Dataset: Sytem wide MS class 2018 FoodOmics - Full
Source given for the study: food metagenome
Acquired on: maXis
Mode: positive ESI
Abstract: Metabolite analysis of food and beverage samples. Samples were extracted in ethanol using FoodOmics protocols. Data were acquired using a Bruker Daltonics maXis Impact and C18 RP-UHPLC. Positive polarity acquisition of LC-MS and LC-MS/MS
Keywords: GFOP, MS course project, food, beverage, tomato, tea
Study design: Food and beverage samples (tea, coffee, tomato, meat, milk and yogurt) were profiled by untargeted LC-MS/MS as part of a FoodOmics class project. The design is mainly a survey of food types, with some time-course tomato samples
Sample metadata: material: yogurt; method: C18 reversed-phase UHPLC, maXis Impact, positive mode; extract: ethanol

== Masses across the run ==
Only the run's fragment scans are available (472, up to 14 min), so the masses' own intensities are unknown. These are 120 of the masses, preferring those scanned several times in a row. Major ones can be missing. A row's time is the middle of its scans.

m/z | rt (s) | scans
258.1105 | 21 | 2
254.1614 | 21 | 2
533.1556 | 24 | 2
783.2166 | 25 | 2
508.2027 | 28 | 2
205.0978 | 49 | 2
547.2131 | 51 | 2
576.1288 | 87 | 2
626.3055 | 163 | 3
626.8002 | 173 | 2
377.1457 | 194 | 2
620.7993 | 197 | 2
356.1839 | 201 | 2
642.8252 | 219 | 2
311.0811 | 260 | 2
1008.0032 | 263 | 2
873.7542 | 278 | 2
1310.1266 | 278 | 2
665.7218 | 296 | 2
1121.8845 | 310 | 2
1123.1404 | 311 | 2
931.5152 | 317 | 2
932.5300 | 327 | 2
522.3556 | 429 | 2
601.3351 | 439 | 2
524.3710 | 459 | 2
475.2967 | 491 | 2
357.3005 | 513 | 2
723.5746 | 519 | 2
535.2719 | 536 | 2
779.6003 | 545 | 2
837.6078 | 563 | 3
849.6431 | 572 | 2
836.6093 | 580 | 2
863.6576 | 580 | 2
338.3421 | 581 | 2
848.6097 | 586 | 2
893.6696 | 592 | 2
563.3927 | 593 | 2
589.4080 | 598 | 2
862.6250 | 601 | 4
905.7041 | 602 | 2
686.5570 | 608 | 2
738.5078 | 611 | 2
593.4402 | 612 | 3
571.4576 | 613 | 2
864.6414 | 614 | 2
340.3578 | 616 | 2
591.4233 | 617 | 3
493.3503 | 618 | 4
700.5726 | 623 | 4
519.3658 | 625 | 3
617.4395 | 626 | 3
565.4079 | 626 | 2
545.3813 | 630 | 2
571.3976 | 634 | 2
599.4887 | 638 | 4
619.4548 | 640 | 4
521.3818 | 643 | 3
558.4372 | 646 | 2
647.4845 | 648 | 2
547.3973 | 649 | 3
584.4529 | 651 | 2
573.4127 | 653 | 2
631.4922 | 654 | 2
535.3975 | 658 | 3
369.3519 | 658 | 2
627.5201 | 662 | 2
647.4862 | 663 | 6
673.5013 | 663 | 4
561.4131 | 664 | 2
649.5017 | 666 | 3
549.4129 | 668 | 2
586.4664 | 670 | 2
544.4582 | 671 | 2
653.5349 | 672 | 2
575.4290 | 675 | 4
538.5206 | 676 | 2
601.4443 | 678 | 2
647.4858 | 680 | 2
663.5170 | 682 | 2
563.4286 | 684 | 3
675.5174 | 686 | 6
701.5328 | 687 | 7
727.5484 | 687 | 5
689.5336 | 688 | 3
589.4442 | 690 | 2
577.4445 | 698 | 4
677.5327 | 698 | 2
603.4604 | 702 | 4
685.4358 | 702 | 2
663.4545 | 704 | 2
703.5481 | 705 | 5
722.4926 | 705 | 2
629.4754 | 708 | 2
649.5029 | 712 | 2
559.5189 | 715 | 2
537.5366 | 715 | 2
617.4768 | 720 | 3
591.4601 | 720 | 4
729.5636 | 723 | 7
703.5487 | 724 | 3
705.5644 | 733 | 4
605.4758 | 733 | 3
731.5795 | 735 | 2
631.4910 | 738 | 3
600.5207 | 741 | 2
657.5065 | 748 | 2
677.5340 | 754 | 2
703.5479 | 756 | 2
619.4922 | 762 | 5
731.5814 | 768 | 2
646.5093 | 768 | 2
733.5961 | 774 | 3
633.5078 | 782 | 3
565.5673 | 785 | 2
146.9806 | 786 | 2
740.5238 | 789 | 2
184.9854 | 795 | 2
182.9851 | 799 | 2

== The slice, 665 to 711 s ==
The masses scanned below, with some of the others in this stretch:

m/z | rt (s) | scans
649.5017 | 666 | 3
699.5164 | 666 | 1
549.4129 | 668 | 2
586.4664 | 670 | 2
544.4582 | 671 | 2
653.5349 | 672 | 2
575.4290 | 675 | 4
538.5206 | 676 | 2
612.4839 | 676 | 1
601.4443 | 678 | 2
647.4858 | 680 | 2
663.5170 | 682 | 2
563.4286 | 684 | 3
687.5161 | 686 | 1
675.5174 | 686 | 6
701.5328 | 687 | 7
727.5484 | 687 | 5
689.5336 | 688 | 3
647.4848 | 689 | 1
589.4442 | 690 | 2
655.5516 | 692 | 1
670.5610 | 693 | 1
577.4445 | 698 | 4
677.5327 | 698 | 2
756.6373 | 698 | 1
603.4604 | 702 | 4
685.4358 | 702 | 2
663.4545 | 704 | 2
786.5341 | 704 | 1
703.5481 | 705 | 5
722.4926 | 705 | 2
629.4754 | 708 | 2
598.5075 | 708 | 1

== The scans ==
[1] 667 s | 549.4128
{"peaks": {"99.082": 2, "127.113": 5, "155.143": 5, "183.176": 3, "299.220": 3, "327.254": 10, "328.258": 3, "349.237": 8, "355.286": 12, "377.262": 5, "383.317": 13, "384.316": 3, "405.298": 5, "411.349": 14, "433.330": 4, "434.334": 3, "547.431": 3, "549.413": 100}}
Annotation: Best ion formula, uncertain: C31H58NaO6+.
Peak formulas, by exact mass: 99.082 C6H11O+; 127.113 C8H15O+; 155.143 C10H19O+; 299.220 C15H32NaO4+; 327.254 C19H35O4+; 349.237 C19H34NaO4+; 355.286 C21H39O4+ loss of C10H19NaO2; 383.317 C23H43O4+ loss of C8H15NaO2; 411.349 C25H47O4+ loss of C6H11NaO2; 433.330 C25H46NaO4+ loss of C6H12O2; 549.413 C31H58NaO6+ (precursor)

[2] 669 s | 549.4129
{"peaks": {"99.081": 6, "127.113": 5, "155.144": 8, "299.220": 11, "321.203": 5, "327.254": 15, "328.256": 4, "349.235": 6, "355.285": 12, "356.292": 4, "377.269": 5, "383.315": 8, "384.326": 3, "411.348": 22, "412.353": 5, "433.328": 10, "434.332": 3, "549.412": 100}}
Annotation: Best ion formula, uncertain: C31H58NaO6+.
Peak formulas, by exact mass: 99.081 C6H11O+; 127.113 C8H15O+; 155.144 C10H19O+; 299.220 C15H32NaO4+; 327.254 C19H35O4+; 349.235 C19H34NaO4+; 355.285 C21H39O4+ loss of C10H19NaO2; 377.269 C21H38NaO4+ loss of C10H20O2; 383.315 C21H44NaO4+ loss of C10H14O2; 411.348 C25H47O4+ loss of C6H11NaO2; 549.412 C31H58NaO6+ (precursor)

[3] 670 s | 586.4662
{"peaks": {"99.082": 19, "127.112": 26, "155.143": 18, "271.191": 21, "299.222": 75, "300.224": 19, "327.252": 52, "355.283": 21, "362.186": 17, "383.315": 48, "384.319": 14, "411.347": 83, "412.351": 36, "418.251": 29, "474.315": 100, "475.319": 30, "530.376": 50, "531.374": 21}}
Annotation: Small ions: 155.143 C10H19O+, 127.112 C8H15O+. Formula: undetermined. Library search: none.

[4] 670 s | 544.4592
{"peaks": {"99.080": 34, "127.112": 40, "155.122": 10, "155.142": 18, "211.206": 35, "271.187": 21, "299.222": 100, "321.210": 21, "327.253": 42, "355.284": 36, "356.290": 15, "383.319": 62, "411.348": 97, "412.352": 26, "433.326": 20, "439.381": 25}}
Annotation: Ion formula C31H62NO6+; adduct and structure open.

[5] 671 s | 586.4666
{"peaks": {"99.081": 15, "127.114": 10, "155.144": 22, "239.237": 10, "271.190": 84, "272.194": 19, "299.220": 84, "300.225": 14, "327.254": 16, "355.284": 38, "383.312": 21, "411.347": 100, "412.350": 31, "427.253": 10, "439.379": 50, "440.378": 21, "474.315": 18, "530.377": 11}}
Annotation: Small ions: 155.144 C10H19O+, 99.081 C6H11O+. Formula: undetermined. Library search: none.

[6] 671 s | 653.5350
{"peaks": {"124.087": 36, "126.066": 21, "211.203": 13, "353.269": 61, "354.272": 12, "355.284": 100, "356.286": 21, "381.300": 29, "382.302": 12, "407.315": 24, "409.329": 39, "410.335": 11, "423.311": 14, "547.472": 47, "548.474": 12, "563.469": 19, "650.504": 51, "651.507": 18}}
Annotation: Small ions: 126.066 C5H8N3O+, 124.087 C6H10N3+. Formula: undetermined. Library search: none.

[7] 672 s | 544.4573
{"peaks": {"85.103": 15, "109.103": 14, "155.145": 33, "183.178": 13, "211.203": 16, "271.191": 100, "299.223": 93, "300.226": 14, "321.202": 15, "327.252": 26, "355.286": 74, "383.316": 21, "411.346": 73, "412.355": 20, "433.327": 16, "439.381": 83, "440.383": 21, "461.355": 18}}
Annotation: Ion C31H62NO6+, likely [M+NH4]+ of C31H58O6; structure open. (p = 0.93). Class: Glycerolipids. This scan alone may not settle the call.
Peak formulas, by exact mass: 109.103 C8H13+; 271.191 C15H27O4+; 299.223 C17H31O4+; 355.286 C21H39O4+ loss of C10H23NO2; 439.381 C27H51O4+ loss of C4H11NO2

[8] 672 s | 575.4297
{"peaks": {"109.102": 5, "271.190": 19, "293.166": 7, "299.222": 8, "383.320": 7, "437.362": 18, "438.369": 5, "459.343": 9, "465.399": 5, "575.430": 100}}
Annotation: Best ion formula, uncertain: C33H60NaO6+.
Peak formulas, by exact mass: 109.102 C8H13+; 271.190 C13H28NaO4+; 299.222 C17H31O4+; 437.362 C25H50NaO4+ loss of C8H10O2; 575.430 C33H60NaO6+ (precursor)

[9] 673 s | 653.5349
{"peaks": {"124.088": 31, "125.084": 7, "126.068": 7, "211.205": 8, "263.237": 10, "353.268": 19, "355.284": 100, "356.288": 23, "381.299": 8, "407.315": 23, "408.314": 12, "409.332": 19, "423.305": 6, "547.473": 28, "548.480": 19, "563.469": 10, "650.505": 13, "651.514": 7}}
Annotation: Formula: undetermined. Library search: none.

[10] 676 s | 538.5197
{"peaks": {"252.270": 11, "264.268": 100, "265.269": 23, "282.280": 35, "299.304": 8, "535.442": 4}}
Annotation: Ion formula C34H68NO3+; adduct and structure open. This scan alone may not settle the call.

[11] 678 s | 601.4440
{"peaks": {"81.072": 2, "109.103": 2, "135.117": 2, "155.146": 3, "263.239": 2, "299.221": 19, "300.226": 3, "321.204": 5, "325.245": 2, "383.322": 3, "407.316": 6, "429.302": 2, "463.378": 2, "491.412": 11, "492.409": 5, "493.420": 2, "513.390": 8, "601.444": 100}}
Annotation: Best ion formula, uncertain: C35H62NaO6+.
Peak formulas, by exact mass: 135.117 C10H15+; 263.239 C18H31O+; 299.221 C15H32NaO4+; 321.204 C17H30NaO4+; 463.378 C27H52NaO4+ loss of C8H10O2; 491.412 C31H55O4+ loss of C4H7NaO2; 601.444 C35H62NaO6+ (precursor)

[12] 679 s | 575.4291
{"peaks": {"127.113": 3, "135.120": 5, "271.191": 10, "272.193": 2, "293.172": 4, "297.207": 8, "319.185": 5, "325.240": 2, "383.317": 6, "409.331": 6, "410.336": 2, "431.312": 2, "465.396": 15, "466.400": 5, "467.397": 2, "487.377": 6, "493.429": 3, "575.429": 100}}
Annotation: Ion C33H60NaO6+, likely [M+Na]+ of C33H60O6; structure open. This scan alone may not settle the call. (p = 0.90).
Peak formulas, by exact mass: 127.113 C8H15O+; 271.191 C15H27O4+; 297.207 C17H29O4+; 383.317 C23H43O4+ loss of C10H17NaO2; 465.396 C29H53O4+ loss of C4H7NaO2; 487.377 C29H52NaO4+ loss of C4H8O2; 493.429 C31H57O4+ loss of C2H3NaO2; 575.429 C33H60NaO6+ (precursor)

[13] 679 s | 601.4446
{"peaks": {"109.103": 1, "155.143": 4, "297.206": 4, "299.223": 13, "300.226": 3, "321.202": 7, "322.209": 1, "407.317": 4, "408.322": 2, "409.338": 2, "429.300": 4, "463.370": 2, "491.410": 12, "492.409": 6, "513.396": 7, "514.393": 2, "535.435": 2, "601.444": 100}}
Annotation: Best ion formula, uncertain: C35H62NaO6+.
Peak formulas, by exact mass: 109.103 C8H13+; 155.143 C10H19O+; 297.206 C15H30NaO4+; 299.223 C17H31O4+; 407.317 C25H43O4+ loss of C10H19NaO2; 429.300 C25H42NaO4+ loss of C10H20O2; 513.396 C33H53O4+; 535.435 C31H60NaO5+ loss of C4H2O; 601.444 C35H62NaO6+ (precursor)

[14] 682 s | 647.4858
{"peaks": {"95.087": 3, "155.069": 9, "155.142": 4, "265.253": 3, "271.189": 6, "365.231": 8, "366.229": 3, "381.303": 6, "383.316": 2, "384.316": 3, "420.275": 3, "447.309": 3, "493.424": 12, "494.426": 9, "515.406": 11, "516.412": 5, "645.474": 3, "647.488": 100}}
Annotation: Formula: undetermined. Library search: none.

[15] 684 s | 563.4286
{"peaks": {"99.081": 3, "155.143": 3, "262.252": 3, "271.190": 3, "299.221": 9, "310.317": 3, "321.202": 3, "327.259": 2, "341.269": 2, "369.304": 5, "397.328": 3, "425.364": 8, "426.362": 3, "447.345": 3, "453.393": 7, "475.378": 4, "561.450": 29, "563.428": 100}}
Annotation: Small ions: 155.143 C10H19O+, 99.081 C6H11O+. Formula: undetermined. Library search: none.

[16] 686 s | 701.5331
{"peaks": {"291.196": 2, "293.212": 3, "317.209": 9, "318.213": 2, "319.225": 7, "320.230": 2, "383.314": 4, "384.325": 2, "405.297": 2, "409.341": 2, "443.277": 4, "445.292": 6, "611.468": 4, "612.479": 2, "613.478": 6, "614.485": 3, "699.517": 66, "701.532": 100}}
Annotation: Best ion formula, uncertain: C41H74NaO7+. This scan alone may not settle the call.

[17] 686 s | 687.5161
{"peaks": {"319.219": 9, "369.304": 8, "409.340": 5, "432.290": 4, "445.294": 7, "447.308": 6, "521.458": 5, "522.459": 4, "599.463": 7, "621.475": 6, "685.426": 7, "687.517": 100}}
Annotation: Best ion formula, uncertain: C40H72NaO7+. This scan alone may not settle the call.

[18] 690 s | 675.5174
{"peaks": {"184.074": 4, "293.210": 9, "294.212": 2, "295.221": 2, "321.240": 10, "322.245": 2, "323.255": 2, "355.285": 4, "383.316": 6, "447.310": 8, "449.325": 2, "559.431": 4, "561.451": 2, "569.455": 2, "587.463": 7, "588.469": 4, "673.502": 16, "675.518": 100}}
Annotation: Ion formula C39H72NaO7+; adduct and structure open. (p = 0.91). Class: Glycerolipids.
Peak formulas, by exact mass: 293.210 C16H30NaO3+; 321.240 C18H34NaO3+; 355.285 C21H39O4+; 447.310 C25H44NaO5+; 449.325 C25H46NaO5+; 561.451 C33H62NaO5+ loss of C6H10O2; 569.455 C35H62NaO4+ loss of C4H10O3; 675.518 C39H72NaO7+ (precursor)

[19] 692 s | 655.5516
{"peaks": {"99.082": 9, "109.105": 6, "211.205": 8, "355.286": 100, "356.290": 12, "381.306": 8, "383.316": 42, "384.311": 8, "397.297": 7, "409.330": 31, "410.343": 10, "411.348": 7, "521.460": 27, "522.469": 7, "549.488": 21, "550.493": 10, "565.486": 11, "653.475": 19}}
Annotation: Best ion formula, uncertain: C39H75O7+.
Peak formulas, by exact mass: 355.286 C21H39O4+; 383.316 C23H43O4+; 397.297 C23H41O5+; 411.348 C25H47O4+; 521.460 C33H61O4+ loss of C6H14O3; 565.486 C35H65O5+ loss of C4H10O2

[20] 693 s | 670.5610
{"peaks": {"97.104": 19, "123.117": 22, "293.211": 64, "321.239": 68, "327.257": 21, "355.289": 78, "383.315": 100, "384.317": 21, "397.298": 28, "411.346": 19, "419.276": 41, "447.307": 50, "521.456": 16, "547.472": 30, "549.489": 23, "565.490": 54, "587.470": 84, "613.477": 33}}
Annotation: Best ion formula, uncertain: C39H76NO7+. This ion alone may not settle the call.

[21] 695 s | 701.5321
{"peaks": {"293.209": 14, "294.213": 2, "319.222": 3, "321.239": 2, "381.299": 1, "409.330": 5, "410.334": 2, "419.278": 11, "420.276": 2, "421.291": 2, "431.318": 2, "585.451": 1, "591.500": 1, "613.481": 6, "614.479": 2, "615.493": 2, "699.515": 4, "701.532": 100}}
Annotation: Best ion formula, uncertain: C41H74NaO7+.

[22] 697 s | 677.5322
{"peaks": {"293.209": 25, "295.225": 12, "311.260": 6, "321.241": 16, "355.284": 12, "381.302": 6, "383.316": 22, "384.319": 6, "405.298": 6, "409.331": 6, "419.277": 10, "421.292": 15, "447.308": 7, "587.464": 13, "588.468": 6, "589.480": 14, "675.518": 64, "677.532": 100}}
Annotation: Best ion formula, uncertain: C39H74NaO7+.

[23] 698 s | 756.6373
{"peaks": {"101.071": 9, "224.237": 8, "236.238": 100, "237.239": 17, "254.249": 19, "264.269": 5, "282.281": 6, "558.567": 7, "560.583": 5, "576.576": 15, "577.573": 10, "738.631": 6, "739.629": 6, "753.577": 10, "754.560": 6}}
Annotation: Likely the lipid HexCer 38:1;O2 (C44H85NO8, [M+H]+). (p = 0.81).
Peak formulas, by exact mass: 236.238 C16H30N+; 254.249 C16H32NO+; 264.269 C18H34N+; 282.281 C18H36NO+; 576.576 C38H74NO2+ loss of C6H12O6; 577.573 C42H73+

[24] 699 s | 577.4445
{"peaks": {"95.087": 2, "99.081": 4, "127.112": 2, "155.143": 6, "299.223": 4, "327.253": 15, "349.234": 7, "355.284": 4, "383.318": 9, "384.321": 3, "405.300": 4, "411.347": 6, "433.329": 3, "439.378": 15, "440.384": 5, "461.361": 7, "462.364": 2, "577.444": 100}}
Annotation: Best ion formula, uncertain: C33H62NaO6+.
Peak formulas, by exact mass: 95.087 C7H11+; 99.081 C6H11O+; 127.112 C8H15O+; 155.143 C10H19O+; 299.223 C17H31O4+; 327.253 C17H36NaO4+; 355.284 C19H40NaO4+; 383.318 C23H43O4+ loss of C10H19NaO2; 405.300 C23H42NaO4+ loss of C10H20O2; 411.347 C23H48NaO4+ loss of C10H14O2; 433.329 C25H46NaO4+ loss of C8H16O2; 439.378 C25H52NaO4+ loss of C8H10O2; 461.361 C27H50NaO4+ loss of C6H12O2; 577.444 C33H62NaO6+ (precursor)

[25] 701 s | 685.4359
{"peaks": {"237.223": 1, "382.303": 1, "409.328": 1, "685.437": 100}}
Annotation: Ion formula C42H63NaO4P+; adduct and structure open. This ion alone may not settle the call.

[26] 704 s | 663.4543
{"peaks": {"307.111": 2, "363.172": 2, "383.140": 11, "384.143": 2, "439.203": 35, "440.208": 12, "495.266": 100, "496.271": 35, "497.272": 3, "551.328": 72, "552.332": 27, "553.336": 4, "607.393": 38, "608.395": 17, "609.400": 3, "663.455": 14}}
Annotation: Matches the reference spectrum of Tris(2,4-di-tert-butylphenyl)phosphate. Formula C42H63O4P, ion [M+H]+, structure c1(C(C)(C)C)ccc(OP(=O)(Oc2ccc(C(C)(C)C)cc2C(C)(C)C)Oc2ccc(C(C)(C)C)cc2C(C)(C)C)c(C(C)(C)C)c1. Compound class: Organic acids and derivatives / Organic phosphoric acids and derivatives.
Peak formulas, by exact mass: 495.266 C30H40O4P+ loss of C12H24; 607.393 C38H56O4P+ loss of C4H8; 663.455 C42H64O4P+ (precursor)

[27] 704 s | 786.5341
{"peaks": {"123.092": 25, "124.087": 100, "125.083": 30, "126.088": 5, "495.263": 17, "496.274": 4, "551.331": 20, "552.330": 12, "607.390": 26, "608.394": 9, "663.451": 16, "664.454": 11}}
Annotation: Small ions: 125.083 C5H9N4+, 124.087 C6H10N3+, 123.092 C7H11N2+. Formula: undetermined. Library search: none.

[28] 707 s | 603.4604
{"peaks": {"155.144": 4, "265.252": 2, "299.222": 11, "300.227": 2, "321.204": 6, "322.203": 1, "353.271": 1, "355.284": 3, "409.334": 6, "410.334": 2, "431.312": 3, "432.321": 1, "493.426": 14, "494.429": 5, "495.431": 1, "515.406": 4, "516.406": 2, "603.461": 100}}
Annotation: Best ion formula, uncertain: C35H64NaO6+.
Peak formulas, by exact mass: 155.144 C10H19O+; 265.252 C16H34NaO+; 321.204 C17H30NaO4+; 355.284 C19H40NaO4+; 409.334 C25H45O4+ loss of C10H19NaO2; 603.461 C35H64NaO6+ (precursor)

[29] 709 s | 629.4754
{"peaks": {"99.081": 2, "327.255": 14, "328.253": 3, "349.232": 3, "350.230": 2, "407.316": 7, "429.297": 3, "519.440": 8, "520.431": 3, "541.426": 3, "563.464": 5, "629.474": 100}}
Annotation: Best ion formula, uncertain: C37H66NaO6+.
Peak formulas, by exact mass: 99.081 C6H11O+; 327.255 C19H35O4+; 407.316 C23H44NaO4+; 519.440 C31H60NaO4+ loss of C6H6O2; 520.431 C36H56O2+•; 629.474 C37H66NaO6+ (precursor)

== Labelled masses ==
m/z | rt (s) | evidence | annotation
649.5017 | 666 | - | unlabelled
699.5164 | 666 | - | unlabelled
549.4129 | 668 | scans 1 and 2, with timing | probably [M+Na]+ of the molecule that gives 544.4582 (C31H58O6)
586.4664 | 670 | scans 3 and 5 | unlabelled
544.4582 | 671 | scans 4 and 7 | probably C31H58O6 [M+NH4]+
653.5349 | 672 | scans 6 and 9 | unlabelled
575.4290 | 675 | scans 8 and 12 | probably C33H60O6 [M+Na]+
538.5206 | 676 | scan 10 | probably C34H68NO3+
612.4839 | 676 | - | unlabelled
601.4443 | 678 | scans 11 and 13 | tentatively C35H62NaO6+
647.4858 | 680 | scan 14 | unlabelled
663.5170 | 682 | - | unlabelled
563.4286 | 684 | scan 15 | unlabelled
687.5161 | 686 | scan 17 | tentatively C40H72NaO7+
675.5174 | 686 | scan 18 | C39H72NaO7+
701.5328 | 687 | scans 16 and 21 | tentatively C41H74NaO7+
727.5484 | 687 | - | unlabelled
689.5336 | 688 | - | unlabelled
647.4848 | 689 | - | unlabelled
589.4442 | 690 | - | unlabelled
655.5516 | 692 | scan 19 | tentatively C39H75O7+
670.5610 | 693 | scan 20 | tentatively C39H76NO7+
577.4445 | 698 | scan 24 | tentatively C33H62NaO6+
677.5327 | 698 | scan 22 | tentatively C39H74NaO7+
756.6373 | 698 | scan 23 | likely HexCer 38:1;O2, C44H85NO8 [M+H]+
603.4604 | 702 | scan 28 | tentatively C35H64NaO6+
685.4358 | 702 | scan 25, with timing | probably [M+Na]+ of the molecule that gives 663.4545 (putatively Tris(2,4-di-tert-butylphenyl)phosphate), usually a lab contaminant
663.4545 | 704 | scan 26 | putatively Tris(2,4-di-tert-butylphenyl)phosphate, C42H63O4P [M+H]+, usually a lab contaminant
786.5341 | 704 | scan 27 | unlabelled
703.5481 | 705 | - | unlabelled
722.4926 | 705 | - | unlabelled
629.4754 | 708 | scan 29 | tentatively C37H66NaO6+
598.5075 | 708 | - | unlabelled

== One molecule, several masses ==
- At 671 s, 2 masses probably come from one molecule, C31H58O6: 544.4582 [M+NH4]+ and 549.4129 [M+Na]+.
- At 704 s, 2 masses probably come from one molecule, putatively Tris(2,4-di-tert-butylphenyl)phosphate (C42H63O4P), usually a lab contaminant: 663.4545 [M+H]+ and 685.4358 [M+Na]+.